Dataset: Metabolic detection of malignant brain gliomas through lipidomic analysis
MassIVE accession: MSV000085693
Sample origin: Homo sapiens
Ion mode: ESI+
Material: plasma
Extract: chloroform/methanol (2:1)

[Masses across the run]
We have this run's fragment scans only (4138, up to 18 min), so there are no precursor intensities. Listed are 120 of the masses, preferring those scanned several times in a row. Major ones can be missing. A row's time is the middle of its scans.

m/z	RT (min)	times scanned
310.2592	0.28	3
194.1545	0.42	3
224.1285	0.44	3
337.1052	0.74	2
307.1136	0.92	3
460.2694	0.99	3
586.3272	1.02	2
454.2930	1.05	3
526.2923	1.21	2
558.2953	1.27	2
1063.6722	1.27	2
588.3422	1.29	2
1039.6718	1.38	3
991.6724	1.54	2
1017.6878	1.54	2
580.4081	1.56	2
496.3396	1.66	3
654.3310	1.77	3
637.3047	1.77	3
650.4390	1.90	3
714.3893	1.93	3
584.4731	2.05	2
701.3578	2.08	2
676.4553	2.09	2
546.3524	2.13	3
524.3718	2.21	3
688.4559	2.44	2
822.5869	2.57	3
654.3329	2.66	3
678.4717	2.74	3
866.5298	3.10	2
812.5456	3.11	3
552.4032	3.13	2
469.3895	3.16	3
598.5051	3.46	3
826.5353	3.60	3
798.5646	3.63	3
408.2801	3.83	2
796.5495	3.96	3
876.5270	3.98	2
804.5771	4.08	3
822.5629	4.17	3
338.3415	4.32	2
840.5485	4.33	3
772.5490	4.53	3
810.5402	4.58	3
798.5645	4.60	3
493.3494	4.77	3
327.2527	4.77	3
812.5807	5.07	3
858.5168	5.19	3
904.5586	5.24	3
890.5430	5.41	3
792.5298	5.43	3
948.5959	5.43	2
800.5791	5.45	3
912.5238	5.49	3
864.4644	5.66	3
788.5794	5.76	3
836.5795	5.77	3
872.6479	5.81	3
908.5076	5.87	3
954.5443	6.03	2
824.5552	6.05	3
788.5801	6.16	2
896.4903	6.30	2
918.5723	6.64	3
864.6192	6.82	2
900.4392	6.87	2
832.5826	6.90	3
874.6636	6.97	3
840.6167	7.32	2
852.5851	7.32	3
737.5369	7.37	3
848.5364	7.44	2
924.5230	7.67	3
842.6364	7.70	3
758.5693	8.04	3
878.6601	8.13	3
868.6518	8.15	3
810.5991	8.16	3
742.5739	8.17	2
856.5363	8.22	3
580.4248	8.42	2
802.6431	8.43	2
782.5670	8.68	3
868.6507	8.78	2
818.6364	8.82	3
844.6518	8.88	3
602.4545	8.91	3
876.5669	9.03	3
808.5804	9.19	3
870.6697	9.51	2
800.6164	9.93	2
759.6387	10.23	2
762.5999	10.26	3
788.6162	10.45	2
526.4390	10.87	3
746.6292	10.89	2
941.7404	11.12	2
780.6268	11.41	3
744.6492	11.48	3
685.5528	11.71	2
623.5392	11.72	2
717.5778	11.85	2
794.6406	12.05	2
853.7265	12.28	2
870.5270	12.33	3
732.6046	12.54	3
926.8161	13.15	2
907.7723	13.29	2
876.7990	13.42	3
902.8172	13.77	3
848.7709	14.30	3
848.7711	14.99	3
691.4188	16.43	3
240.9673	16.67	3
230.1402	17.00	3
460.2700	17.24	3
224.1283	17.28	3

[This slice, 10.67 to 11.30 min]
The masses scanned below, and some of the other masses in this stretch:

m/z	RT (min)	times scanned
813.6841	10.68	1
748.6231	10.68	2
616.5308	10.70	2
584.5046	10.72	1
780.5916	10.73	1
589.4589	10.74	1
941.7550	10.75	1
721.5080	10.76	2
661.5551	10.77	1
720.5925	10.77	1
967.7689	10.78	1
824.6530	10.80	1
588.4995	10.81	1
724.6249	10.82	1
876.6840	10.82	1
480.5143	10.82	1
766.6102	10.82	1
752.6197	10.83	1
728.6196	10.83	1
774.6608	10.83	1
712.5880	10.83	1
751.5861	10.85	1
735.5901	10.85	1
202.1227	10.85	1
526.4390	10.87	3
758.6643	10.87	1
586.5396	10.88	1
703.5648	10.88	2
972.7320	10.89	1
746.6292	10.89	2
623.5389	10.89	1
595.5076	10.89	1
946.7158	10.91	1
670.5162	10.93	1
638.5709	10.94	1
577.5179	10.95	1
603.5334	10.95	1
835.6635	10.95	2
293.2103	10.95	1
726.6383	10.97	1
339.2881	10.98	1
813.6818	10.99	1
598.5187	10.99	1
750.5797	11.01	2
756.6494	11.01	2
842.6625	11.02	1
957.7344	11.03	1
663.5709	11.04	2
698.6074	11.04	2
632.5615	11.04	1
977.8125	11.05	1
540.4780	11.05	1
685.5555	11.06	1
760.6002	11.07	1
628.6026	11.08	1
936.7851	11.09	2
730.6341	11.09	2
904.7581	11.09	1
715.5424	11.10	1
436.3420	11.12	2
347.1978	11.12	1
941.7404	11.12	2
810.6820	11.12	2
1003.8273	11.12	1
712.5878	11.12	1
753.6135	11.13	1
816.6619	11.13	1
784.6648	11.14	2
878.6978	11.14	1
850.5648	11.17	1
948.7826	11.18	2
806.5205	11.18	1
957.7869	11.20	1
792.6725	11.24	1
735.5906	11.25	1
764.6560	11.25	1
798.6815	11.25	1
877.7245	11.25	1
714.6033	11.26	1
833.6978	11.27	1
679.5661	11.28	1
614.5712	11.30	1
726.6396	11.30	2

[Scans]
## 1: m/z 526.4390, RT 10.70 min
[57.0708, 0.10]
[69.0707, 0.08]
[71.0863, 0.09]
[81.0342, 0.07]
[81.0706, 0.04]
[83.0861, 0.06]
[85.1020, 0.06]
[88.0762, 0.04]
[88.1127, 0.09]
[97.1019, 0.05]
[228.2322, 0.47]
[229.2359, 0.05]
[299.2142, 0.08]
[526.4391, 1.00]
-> Small ions: 97.1019 C7H13+, 88.1127 C5H14N+, 88.0762 C4H10NO+, 85.1020 C6H13+, 83.0861 C6H11+, 81.0706 C6H9+, 71.0863 C5H11+, 69.0707 C5H9+, 57.0708 C4H9+.

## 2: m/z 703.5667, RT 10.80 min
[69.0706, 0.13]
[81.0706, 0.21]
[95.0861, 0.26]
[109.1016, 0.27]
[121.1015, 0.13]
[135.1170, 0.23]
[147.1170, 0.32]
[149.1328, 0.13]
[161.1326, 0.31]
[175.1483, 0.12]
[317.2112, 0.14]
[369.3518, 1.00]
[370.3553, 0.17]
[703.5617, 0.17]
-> Tentative composition C45H76NaO4+. This scan alone may not settle the call.
Fragment ions:
69.0706 C5H9+
81.0706 C6H9+
95.0861 C7H11+
109.1016 C8H13+
121.1015 C9H13+
135.1170 C10H15+
147.1170 C11H15+
149.1328 C11H17+
161.1326 C12H17+
175.1483 C13H19+
703.5617 C45H76NaO4+ (precursor)

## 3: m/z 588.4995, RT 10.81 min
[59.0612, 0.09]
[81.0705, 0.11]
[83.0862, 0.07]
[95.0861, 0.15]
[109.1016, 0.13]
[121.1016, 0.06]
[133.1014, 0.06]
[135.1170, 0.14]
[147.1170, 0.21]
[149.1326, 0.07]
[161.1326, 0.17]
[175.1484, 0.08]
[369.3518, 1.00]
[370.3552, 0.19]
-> Tentatively CCC(C)C(=O)OCCCCC(=O)OC1CCC2(C)C(=CCC3C2CCC2(C)C(C(C)CCCC(C)C)CCC32)C1 or a related isomer (C37H62O4, [M+NH4]+). Likely class: Steroids and steroid derivatives.
Fragment ions:
81.0705 C6H9+
83.0862 C6H11+
95.0861 C7H11+
109.1016 C8H13+
121.1016 C9H13+
133.1014 C10H13+
135.1170 C10H15+
147.1170 C11H15+
149.1326 C11H17+
161.1326 C12H17+
175.1484 C13H19+
369.3518 C27H45+

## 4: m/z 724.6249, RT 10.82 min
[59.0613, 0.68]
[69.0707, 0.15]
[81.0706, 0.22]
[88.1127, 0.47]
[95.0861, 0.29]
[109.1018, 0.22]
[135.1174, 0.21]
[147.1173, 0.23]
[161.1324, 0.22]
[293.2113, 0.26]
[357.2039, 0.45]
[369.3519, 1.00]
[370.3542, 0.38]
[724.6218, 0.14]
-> Tentative composition C47H82NO4+. Likely class: Steroids and steroid derivatives.
Fragment ions:
69.0707 C5H9+
81.0706 C6H9+
95.0861 C7H11+
109.1018 C8H13+
135.1174 C10H15+
147.1173 C11H15+
161.1324 C12H17+
293.2113 C18H29O3+
369.3519 C27H45+
724.6218 C47H82NO4+ (precursor)

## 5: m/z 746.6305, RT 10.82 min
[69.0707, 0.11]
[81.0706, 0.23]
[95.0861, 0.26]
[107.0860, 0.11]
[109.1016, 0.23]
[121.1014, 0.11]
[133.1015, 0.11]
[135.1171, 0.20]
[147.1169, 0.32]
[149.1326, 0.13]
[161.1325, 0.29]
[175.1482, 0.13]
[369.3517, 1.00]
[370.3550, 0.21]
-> Ranked ion formulas (unconfirmed): C46H84NO6+ 0.62. If right, neutral C46H80O6, [M+NH4]+. Under C46H84NO6+: assigned product ions: 369.3517 C27H45+, 175.1482 C13H19+, 161.1325 C12H17+, 149.1326 C11H17+, 147.1169 C11H15+, 135.1171 C10H15+, 133.1015 C10H13+, 121.1014 C9H13+, 109.1016 C8H13+, 107.0860 C8H11+, 95.0861 C7H11+, 81.0706 C6H9+, 69.0707 C5H9+.

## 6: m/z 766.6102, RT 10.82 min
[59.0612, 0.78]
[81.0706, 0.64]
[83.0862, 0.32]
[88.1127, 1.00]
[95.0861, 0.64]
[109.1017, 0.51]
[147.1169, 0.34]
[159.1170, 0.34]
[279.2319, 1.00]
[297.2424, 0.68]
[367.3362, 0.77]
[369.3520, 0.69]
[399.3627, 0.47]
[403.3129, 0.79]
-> Tentative composition C43H86NNaO6P+. Another ion of the same compound would help confirm this.
Fragment ions:
81.0706 C6H9+
83.0862 C6H11+
88.1127 C5H14N+
95.0861 C7H11+
109.1017 C8H13+
147.1169 C11H15+
159.1170 C12H15+

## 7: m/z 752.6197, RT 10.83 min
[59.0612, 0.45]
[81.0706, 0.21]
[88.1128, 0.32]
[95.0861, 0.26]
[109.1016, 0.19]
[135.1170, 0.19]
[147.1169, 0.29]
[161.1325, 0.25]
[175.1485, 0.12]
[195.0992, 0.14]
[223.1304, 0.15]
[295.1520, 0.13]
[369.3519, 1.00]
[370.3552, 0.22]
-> Tentative composition C46H83NNaO5+. Another ion of the same compound would help confirm this.
Fragment ions:
81.0706 C6H9+
88.1128 C5H14N+
95.0861 C7H11+
109.1016 C8H13+
135.1170 C10H15+
147.1169 C11H15+
161.1325 C12H17+
175.1485 C13H19+
195.0992 C9H16NaO3+
223.1304 C11H20NaO3+
295.1520 C14H24NaO5+

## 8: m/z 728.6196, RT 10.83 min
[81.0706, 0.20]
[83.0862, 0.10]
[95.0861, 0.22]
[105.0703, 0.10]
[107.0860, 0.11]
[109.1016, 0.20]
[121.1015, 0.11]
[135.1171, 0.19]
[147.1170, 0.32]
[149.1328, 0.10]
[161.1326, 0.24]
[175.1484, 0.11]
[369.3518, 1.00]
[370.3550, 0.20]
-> Likely formula C46H78O5 ([M+NH4]+, ion C46H82NO5+). Likely class: Steroids and steroid derivatives.
Fragment ions:
81.0706 C6H9+
83.0862 C6H11+
95.0861 C7H11+
105.0703 C8H9+
107.0860 C8H11+
109.1016 C8H13+
121.1015 C9H13+
135.1171 C10H15+
147.1170 C11H15+
149.1328 C11H17+
161.1326 C12H17+
175.1484 C13H19+
369.3518 C27H45+

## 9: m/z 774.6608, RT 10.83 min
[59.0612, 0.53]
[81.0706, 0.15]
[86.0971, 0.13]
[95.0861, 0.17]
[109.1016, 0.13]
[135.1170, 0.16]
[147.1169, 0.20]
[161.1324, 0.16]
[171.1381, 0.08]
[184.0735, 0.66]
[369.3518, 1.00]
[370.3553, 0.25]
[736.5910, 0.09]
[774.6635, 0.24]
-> Small ions: 147.1169 C11H15+, 135.1170 C10H15+, 109.1016 C8H13+, 95.0861 C7H11+, 86.0971 C5H12N+, 81.0706 C6H9+, 59.0612 C2H7N2+.

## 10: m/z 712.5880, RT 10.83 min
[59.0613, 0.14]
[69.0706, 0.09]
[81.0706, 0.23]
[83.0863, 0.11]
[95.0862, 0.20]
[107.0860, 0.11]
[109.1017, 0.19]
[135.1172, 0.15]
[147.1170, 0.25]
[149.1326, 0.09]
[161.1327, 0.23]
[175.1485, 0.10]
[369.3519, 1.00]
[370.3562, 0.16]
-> Small ions: 161.1327 C12H17+, 149.1326 C11H17+, 147.1170 C11H15+, 135.1172 C10H15+, 109.1017 C8H13+, 107.0860 C8H11+, 95.0862 C7H11+, 83.0863 C6H11+, 81.0706 C6H9+, 69.0706 C5H9+, 59.0613 C2H7N2+.

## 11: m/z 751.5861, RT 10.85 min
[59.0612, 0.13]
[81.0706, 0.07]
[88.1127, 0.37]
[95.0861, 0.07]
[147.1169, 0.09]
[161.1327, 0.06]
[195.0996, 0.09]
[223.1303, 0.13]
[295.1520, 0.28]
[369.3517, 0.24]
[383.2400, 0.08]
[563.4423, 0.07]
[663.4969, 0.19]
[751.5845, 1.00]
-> Small ions: 161.1327 C12H17+, 147.1169 C11H15+, 95.0861 C7H11+, 88.1127 C5H14N+, 81.0706 C6H9+, 59.0612 C2H7N2+.

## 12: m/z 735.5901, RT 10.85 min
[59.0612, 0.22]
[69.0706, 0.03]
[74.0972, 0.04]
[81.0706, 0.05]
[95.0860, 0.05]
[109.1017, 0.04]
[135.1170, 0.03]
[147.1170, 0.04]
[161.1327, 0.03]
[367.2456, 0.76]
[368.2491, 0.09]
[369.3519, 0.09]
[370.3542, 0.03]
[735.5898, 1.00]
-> Likely formula C46H80O5 ([M+Na]+, ion C46H80NaO5+). Another ion of the same compound would help confirm this.
Fragment ions:
81.0706 C6H9+
95.0860 C7H11+
109.1017 C8H13+
135.1170 C10H15+
147.1170 C11H15+
161.1327 C12H17+
735.5898 C46H80NaO5+ (precursor)

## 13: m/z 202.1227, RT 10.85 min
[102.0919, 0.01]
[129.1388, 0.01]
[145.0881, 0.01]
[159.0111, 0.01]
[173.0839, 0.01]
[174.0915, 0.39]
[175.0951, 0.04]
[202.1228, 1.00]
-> Tentatively 6-ethoxy-2,4-dimethylquinoline, CCOc1ccc2nc(C)cc(C)c2c1 (C13H15NO, [M+H]+).
Fragment ions:
174.0915 C11H12NO+ (C2H4 lost)
202.1228 C13H16NO+ (precursor)
Structure candidates for C13H15NO [M+H]+, most likely first:
6-ethoxy-2,4-dimethylquinoline, CCOc1ccc2nc(C)cc(C)c2c1 (0.66)
none of these (0.34)

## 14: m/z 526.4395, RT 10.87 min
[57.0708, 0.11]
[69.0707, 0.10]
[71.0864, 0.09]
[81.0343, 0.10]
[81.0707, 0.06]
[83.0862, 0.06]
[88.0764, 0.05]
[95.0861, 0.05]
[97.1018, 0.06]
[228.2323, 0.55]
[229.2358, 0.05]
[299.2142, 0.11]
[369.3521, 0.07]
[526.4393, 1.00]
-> Small ions: 97.1018 C7H13+, 95.0861 C7H11+, 88.0764 C4H10NO+, 83.0862 C6H11+, 81.0707 C6H9+, 81.0343 C5H5O+, 71.0864 C5H11+, 69.0707 C5H9+, 57.0708 C4H9+.

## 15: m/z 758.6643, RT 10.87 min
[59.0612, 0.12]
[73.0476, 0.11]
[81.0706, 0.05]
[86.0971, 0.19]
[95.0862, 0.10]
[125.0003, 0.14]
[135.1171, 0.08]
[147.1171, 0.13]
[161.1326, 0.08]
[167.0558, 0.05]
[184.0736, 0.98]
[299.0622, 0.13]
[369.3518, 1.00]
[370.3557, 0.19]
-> Small ions: 161.1326 C12H17+, 147.1171 C11H15+, 135.1171 C10H15+, 95.0862 C7H11+, 86.0971 C5H12N+, 81.0706 C6H9+, 59.0612 C2H7N2+.

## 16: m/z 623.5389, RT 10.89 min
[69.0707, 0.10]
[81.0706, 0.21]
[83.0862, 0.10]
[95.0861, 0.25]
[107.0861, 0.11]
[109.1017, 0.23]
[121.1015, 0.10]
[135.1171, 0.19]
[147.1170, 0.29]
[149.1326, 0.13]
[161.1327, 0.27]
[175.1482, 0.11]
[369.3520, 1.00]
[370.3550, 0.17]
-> A weak lead: CE 15:2;O, C42H70O3, [M+H]+.
Fragment ions:
69.0707 C5H9+
81.0706 C6H9+
83.0862 C6H11+
95.0861 C7H11+
107.0861 C8H11+
109.1017 C8H13+
121.1015 C9H13+
135.1171 C10H15+
147.1170 C11H15+
149.1326 C11H17+
161.1327 C12H17+
175.1482 C13H19+
369.3520 C27H45+

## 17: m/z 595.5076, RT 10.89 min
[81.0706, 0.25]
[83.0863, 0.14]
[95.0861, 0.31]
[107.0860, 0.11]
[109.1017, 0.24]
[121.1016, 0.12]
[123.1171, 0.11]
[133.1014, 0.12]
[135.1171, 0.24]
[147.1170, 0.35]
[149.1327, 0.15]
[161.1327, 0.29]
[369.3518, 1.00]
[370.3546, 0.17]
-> Ranked ion formulas (unconfirmed): C40H67O3+ 0.68. If right, neutral C40H66O3, [M+H]+. Under C40H67O3+: assigned ions: 369.3518 C27H45+, 161.1327 C12H17+, 149.1327 C11H17+, 147.1170 C11H15+, 135.1171 C10H15+, 133.1014 C10H13+, 123.1171 C9H15+, 121.1016 C9H13+, 109.1017 C8H13+, 107.0860 C8H11+, 95.0861 C7H11+, 83.0863 C6H11+, 81.0706 C6H9+.

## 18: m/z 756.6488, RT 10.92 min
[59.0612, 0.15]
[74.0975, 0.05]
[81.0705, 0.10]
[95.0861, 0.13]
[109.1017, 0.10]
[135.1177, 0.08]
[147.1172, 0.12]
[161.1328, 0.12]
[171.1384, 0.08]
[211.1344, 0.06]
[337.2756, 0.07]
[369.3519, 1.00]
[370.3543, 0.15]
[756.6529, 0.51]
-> Small ions: 161.1328 C12H17+, 147.1172 C11H15+, 135.1177 C10H15+, 109.1017 C8H13+, 95.0861 C7H11+, 81.0705 C6H9+, 74.0975 C4H12N+, 59.0612 C2H7N2+.

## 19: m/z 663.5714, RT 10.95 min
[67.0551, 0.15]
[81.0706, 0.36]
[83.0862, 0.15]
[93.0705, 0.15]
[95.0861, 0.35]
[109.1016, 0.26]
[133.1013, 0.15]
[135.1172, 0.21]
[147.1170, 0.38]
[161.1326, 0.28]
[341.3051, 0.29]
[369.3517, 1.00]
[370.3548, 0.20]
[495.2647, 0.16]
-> Tentatively CCCc1oc(CCCCCCCCC(=O)OC2CCC3(C)C(=CCC4C3CCC3(C)C(C(C)CCCC(C)C)CCC43)C2)c(C)c1C or a related isomer (C45H74O3, [M+H]+). Likely class: Steroids and steroid derivatives.
Fragment ions:
67.0551 C5H7+
81.0706 C6H9+
83.0862 C6H11+
93.0705 C7H9+
95.0861 C7H11+
109.1016 C8H13+
133.1013 C10H13+
135.1172 C10H15+
147.1170 C11H15+
161.1326 C12H17+
341.3051 C21H41O3+
369.3517 C27H45+

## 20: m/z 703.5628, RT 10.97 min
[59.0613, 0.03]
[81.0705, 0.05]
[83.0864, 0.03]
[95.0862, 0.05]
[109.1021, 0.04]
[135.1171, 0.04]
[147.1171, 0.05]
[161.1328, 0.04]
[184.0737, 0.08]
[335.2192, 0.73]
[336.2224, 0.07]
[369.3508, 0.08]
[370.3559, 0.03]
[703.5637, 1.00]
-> Likely formula C45H76O4 ([M+Na]+, ion C45H76NaO4+). Likely class: Steroids and steroid derivatives.
Fragment ions:
81.0705 C6H9+
95.0862 C7H11+
109.1021 C8H13+
135.1171 C10H15+
147.1171 C11H15+
161.1328 C12H17+
335.2192 C18H32NaO4+
703.5637 C45H76NaO4+ (precursor)

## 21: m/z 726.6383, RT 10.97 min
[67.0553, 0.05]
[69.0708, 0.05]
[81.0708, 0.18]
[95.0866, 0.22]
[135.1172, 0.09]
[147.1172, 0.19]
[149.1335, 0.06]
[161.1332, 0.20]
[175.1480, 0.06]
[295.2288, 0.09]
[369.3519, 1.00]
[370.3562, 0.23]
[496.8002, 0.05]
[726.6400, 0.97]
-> A weak lead: CE 20:2;O2, C47H80O4, [M+NH4]+.
Fragment ions:
67.0553 C5H7+
69.0708 C5H9+
81.0708 C6H9+
95.0866 C7H11+
135.1172 C10H15+
147.1172 C11H15+
149.1335 C11H17+
161.1332 C12H17+
175.1480 C13H19+
295.2288 C18H31O3+
369.3519 C27H45+
726.6400 C47H84NO4+ (precursor)

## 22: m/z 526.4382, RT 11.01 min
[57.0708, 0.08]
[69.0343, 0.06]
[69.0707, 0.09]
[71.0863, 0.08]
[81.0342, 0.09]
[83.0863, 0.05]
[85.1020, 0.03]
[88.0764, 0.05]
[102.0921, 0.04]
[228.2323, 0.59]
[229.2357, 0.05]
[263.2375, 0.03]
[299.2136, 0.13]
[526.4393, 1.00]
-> Small ions: 88.0764 C4H10NO+, 85.1020 C6H13+, 83.0863 C6H11+, 81.0342 C5H5O+, 71.0863 C5H11+, 69.0707 C5H9+, 69.0343 C4H5O+, 57.0708 C4H9+. Ranked ion formulas (unconfirmed): C31H61NO3P+ 0.12.

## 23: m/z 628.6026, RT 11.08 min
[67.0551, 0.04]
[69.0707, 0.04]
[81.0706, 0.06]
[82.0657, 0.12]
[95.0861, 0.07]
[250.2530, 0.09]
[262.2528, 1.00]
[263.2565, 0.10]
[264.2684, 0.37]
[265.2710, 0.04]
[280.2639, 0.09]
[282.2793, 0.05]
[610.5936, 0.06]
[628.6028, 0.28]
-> [M+H-H2O]+ of Cer 42:3;O2, C42H79NO3 (rule-based lipid annotation).
Fragment ions:
67.0551 C5H7+
69.0707 C5H9+
81.0706 C6H9+
82.0657 C5H8N+
95.0861 C7H11+
250.2530 C17H32N+
262.2528 C18H32N+
264.2684 C18H34N+
280.2639 C18H34NO+
282.2793 C18H36NO+
610.5936 C42H76NO+ (H2O lost)
628.6028 C42H78NO2+ (precursor)

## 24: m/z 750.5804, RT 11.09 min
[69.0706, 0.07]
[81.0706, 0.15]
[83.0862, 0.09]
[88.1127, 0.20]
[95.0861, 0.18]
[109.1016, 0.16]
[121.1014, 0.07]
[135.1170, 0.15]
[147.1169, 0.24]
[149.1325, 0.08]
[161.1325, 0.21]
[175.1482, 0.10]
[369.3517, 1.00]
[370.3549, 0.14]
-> Small ions: 161.1325 C12H17+, 149.1325 C11H17+, 147.1169 C11H15+, 135.1170 C10H15+, 121.1014 C9H13+, 109.1016 C8H13+, 95.0861 C7H11+, 88.1127 C5H14N+, 83.0862 C6H11+, 81.0706 C6H9+, 69.0706 C5H9+.

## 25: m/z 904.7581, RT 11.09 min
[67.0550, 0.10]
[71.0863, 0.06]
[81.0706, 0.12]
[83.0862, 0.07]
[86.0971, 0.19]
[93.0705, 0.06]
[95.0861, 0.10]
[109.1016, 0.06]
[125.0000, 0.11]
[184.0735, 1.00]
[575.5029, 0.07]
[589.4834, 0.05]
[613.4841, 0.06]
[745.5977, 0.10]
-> Small ions: 109.1016 C8H13+, 95.0861 C7H11+, 93.0705 C7H9+, 86.0971 C5H12N+, 83.0862 C6H11+, 81.0706 C6H9+, 71.0863 C5H11+, 67.0550 C5H7+.

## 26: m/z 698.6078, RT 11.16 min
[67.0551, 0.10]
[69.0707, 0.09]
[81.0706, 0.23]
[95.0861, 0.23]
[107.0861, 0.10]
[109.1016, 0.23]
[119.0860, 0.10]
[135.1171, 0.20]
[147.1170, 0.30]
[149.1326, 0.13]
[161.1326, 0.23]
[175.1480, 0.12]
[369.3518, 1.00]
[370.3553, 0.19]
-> Likely formula C45H76O4 ([M+NH4]+, ion C45H80NO4+). Likely class: Steroids and steroid derivatives.
Fragment ions:
67.0551 C5H7+
69.0707 C5H9+
81.0706 C6H9+
95.0861 C7H11+
107.0861 C8H11+
109.1016 C8H13+
119.0860 C9H11+
135.1171 C10H15+
147.1170 C11H15+
149.1326 C11H17+
161.1326 C12H17+
175.1480 C13H19+
369.3518 C27H45+

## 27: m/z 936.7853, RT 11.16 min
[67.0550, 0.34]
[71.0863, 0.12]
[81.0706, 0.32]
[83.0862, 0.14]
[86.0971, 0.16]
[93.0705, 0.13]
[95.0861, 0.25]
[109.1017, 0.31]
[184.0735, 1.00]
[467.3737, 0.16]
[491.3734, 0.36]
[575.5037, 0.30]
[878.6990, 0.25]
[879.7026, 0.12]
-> Small ions: 109.1017 C8H13+, 95.0861 C7H11+, 93.0705 C7H9+, 86.0971 C5H12N+, 83.0862 C6H11+, 81.0706 C6H9+, 71.0863 C5H11+, 67.0550 C5H7+.

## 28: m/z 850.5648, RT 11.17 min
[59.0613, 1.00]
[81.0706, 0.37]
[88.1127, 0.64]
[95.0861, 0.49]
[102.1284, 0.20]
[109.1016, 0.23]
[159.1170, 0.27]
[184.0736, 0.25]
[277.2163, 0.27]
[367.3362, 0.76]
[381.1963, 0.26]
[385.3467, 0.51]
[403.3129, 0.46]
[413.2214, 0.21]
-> Small ions: 159.1170 C12H15+, 109.1016 C8H13+, 102.1284 C6H16N+, 95.0861 C7H11+, 88.1127 C5H14N+, 81.0706 C6H9+, 59.0613 C2H7N2+.

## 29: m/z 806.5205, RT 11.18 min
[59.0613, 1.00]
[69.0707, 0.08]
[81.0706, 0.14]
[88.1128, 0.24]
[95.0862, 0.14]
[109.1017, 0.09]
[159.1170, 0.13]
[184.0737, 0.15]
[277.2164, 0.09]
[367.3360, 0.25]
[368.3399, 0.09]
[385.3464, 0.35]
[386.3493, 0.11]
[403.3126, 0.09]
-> Small ions: 159.1170 C12H15+, 109.1017 C8H13+, 95.0862 C7H11+, 88.1128 C5H14N+, 81.0706 C6H9+, 69.0707 C5H9+, 59.0613 C2H7N2+.

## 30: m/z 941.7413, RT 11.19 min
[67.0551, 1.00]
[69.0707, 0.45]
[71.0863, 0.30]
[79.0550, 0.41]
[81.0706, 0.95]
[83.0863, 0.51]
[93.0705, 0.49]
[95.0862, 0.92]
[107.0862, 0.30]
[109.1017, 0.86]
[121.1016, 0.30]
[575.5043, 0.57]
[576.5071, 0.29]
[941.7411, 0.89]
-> Small ions: 121.1016 C9H13+, 109.1017 C8H13+, 107.0862 C8H11+, 95.0862 C7H11+, 93.0705 C7H9+, 83.0863 C6H11+, 81.0706 C6H9+, 79.0550 C6H7+, 71.0863 C5H11+, 69.0707 C5H9+, 67.0551 C5H7+.

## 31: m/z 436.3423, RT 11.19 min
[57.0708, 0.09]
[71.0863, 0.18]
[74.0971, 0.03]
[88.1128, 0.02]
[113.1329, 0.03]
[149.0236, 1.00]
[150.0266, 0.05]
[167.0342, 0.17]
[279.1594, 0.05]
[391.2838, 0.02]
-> Likely formula C26H42O4 ([M+NH4]+, ion C26H46NO4+). Likely class: Benzene and substituted derivatives.
Fragment ions:
57.0708 C4H9+
71.0863 C5H11+
149.0236 C8H5O3+
167.0342 C8H7O4+
279.1594 C16H23O4+
Structure candidates for C26H42O4 [M+NH4]+, most likely first:
Dinonyl phthalate, CCCCCCCCCOC(=O)c1ccccc1C(=O)OCCCCCCCCC (0.11)
Octyl decyl phthalate, CCCCCCCCCCOC(=O)c1ccccc1C(=O)OCCCCCCCC (0.05)
1-O-heptyl 2-O-undecyl benzene-1,2-dicarboxylate, CCCCCCCCCCCOC(=O)c1ccccc1C(=O)OCCCCCCC (0.04)
bis(2-ethylheptyl) benzene-1,2-dicarboxylate, CCCCCC(CC)COC(=O)c1ccccc1C(=O)OCC(CC)CCCCC (0.03)
none of these (0.77)

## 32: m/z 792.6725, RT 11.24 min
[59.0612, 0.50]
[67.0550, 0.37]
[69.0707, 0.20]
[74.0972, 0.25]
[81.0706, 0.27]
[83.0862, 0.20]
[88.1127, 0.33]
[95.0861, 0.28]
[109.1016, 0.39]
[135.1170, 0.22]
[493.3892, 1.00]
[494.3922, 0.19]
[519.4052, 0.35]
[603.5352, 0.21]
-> Composition C48H90NO7+; not identified further. Likely class: Glycerolipids.
Fragment ions:
67.0550 C5H7+
69.0707 C5H9+
81.0706 C6H9+
83.0862 C6H11+
95.0861 C7H11+
109.1016 C8H13+
135.1170 C10H15+
493.3892 C30H53O5+
519.4052 C32H55O5+
603.5352 C39H71O4+

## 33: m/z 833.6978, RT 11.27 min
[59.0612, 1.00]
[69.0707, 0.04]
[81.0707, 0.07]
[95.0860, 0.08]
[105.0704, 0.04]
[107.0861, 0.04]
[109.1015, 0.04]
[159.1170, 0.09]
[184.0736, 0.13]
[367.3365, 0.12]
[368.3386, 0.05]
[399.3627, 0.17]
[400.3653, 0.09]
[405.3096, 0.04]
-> Composition C50H93N2O7+; not identified further. Another ion of the same compound would help confirm this.
Fragment ions:
59.0612 C2H7N2+
69.0707 C5H9+
81.0707 C6H9+
95.0860 C7H11+
107.0861 C8H11+
109.1015 C8H13+
159.1170 C12H15+
367.3365 C27H43+

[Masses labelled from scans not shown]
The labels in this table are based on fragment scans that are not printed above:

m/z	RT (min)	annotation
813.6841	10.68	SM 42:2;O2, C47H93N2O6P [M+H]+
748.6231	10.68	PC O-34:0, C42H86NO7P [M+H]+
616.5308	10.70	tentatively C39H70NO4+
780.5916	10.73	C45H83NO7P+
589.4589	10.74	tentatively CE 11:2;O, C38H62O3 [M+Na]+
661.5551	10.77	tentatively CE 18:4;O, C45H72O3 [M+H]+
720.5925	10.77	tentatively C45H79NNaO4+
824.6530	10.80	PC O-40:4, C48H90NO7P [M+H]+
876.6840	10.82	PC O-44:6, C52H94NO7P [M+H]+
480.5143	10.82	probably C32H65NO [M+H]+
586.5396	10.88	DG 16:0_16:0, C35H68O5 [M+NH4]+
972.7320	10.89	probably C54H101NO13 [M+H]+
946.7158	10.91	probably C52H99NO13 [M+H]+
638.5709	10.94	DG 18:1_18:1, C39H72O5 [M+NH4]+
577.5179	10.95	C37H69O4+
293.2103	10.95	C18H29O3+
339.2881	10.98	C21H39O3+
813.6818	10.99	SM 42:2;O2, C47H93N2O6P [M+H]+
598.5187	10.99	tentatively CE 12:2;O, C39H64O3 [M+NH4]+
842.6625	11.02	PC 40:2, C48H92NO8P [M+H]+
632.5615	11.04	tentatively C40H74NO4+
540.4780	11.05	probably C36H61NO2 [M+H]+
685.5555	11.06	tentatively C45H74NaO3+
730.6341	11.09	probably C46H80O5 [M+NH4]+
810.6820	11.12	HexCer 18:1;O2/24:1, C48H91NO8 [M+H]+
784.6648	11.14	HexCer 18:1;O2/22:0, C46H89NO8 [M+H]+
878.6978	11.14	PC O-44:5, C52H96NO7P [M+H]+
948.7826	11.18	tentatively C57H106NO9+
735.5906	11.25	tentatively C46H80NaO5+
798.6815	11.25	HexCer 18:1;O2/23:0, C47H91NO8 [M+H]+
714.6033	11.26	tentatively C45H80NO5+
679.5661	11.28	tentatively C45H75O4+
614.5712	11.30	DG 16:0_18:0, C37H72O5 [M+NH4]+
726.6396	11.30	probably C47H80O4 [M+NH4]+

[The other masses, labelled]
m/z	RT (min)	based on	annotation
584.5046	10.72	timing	probably [M+NH4]+ of the molecule that gives 589.4589 (tentatively CE 11:2;O)
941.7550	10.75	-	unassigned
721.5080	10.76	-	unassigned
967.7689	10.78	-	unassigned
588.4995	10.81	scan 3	tentatively CCC(C)C(=O)OCCCCC(=O)OC1CCC2(C)C(=CCC3C2CCC2(C)C(C(C)CCCC(C)C)CCC32)C1 or an isomer, C37H62O4 [M+NH4]+
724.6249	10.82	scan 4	tentatively C47H82NO4+
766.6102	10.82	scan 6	tentatively C43H86NNaO6P+
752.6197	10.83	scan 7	tentatively C46H83NNaO5+
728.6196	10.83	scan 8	probably C46H78O5 [M+NH4]+
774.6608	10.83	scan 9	unassigned
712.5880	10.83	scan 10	unassigned
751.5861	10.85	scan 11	unassigned
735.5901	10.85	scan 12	probably C46H80O5 [M+Na]+
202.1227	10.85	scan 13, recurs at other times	tentatively 6-ethoxy-2,4-dimethylquinoline, C13H15NO [M+H]+ (perhaps background, or a peak's tail)
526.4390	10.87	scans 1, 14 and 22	unassigned
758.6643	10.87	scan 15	unassigned
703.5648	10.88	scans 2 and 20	probably C45H76O4 [M+Na]+
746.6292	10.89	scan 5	unassigned
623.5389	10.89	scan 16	tentatively CE 15:2;O, C42H70O3 [M+H]+
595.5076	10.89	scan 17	unassigned
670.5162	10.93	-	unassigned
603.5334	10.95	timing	probably [M+H-H2O]+ of the molecule that gives 638.5709 (DG 18:1_18:1)
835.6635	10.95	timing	probably [M+Na]+ of the molecule that gives 813.6818 (SM 42:2;O2)
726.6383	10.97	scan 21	tentatively CE 20:2;O2, C47H80O4 [M+NH4]+
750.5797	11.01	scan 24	unassigned
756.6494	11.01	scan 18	unassigned
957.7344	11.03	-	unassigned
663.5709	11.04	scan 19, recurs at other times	tentatively CCCc1oc(CCCCCCCCC(=O)OC2CCC3(C)C(=CCC4C3CCC3(C)C(C(C)CCCC(C)C)CCC43)C2)c(C)c1C or an isomer, C45H74O3 [M+H]+ (perhaps background, or a peak's tail)
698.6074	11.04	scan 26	probably C45H76O4 [M+NH4]+
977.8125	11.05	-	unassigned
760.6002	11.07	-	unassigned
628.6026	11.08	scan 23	Cer 42:3;O2, C42H79NO3 [M+H-H2O]+
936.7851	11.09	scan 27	unassigned
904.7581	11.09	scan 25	unassigned
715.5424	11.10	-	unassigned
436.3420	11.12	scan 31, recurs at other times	probably C26H42O4 [M+NH4]+ (perhaps background, or a peak's tail)
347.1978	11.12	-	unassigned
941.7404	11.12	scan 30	unassigned
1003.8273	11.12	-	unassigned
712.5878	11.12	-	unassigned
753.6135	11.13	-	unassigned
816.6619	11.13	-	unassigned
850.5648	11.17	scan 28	unassigned
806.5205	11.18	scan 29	unassigned
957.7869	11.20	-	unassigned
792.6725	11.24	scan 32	C48H90NO7+
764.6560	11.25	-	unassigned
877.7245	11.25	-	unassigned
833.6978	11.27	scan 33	probably C50H93N2O7+

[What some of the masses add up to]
- At 10.74 min, 2 masses probably come from one molecule, tentatively CE 11:2;O (C38H62O3): 589.4589 [M+Na]+ and 584.5046 [M+NH4]+.
- At 10.94 min, 2 masses probably come from one molecule, DG 18:1_18:1 (C39H72O5): 638.5709 [M+NH4]+ and 603.5334 [M+H-H2O]+.
- At 10.99 min, 2 masses probably come from one molecule, SM 42:2;O2 (C47H93N2O6P): 813.6818 [M+H]+ and 835.6635 [M+Na]+.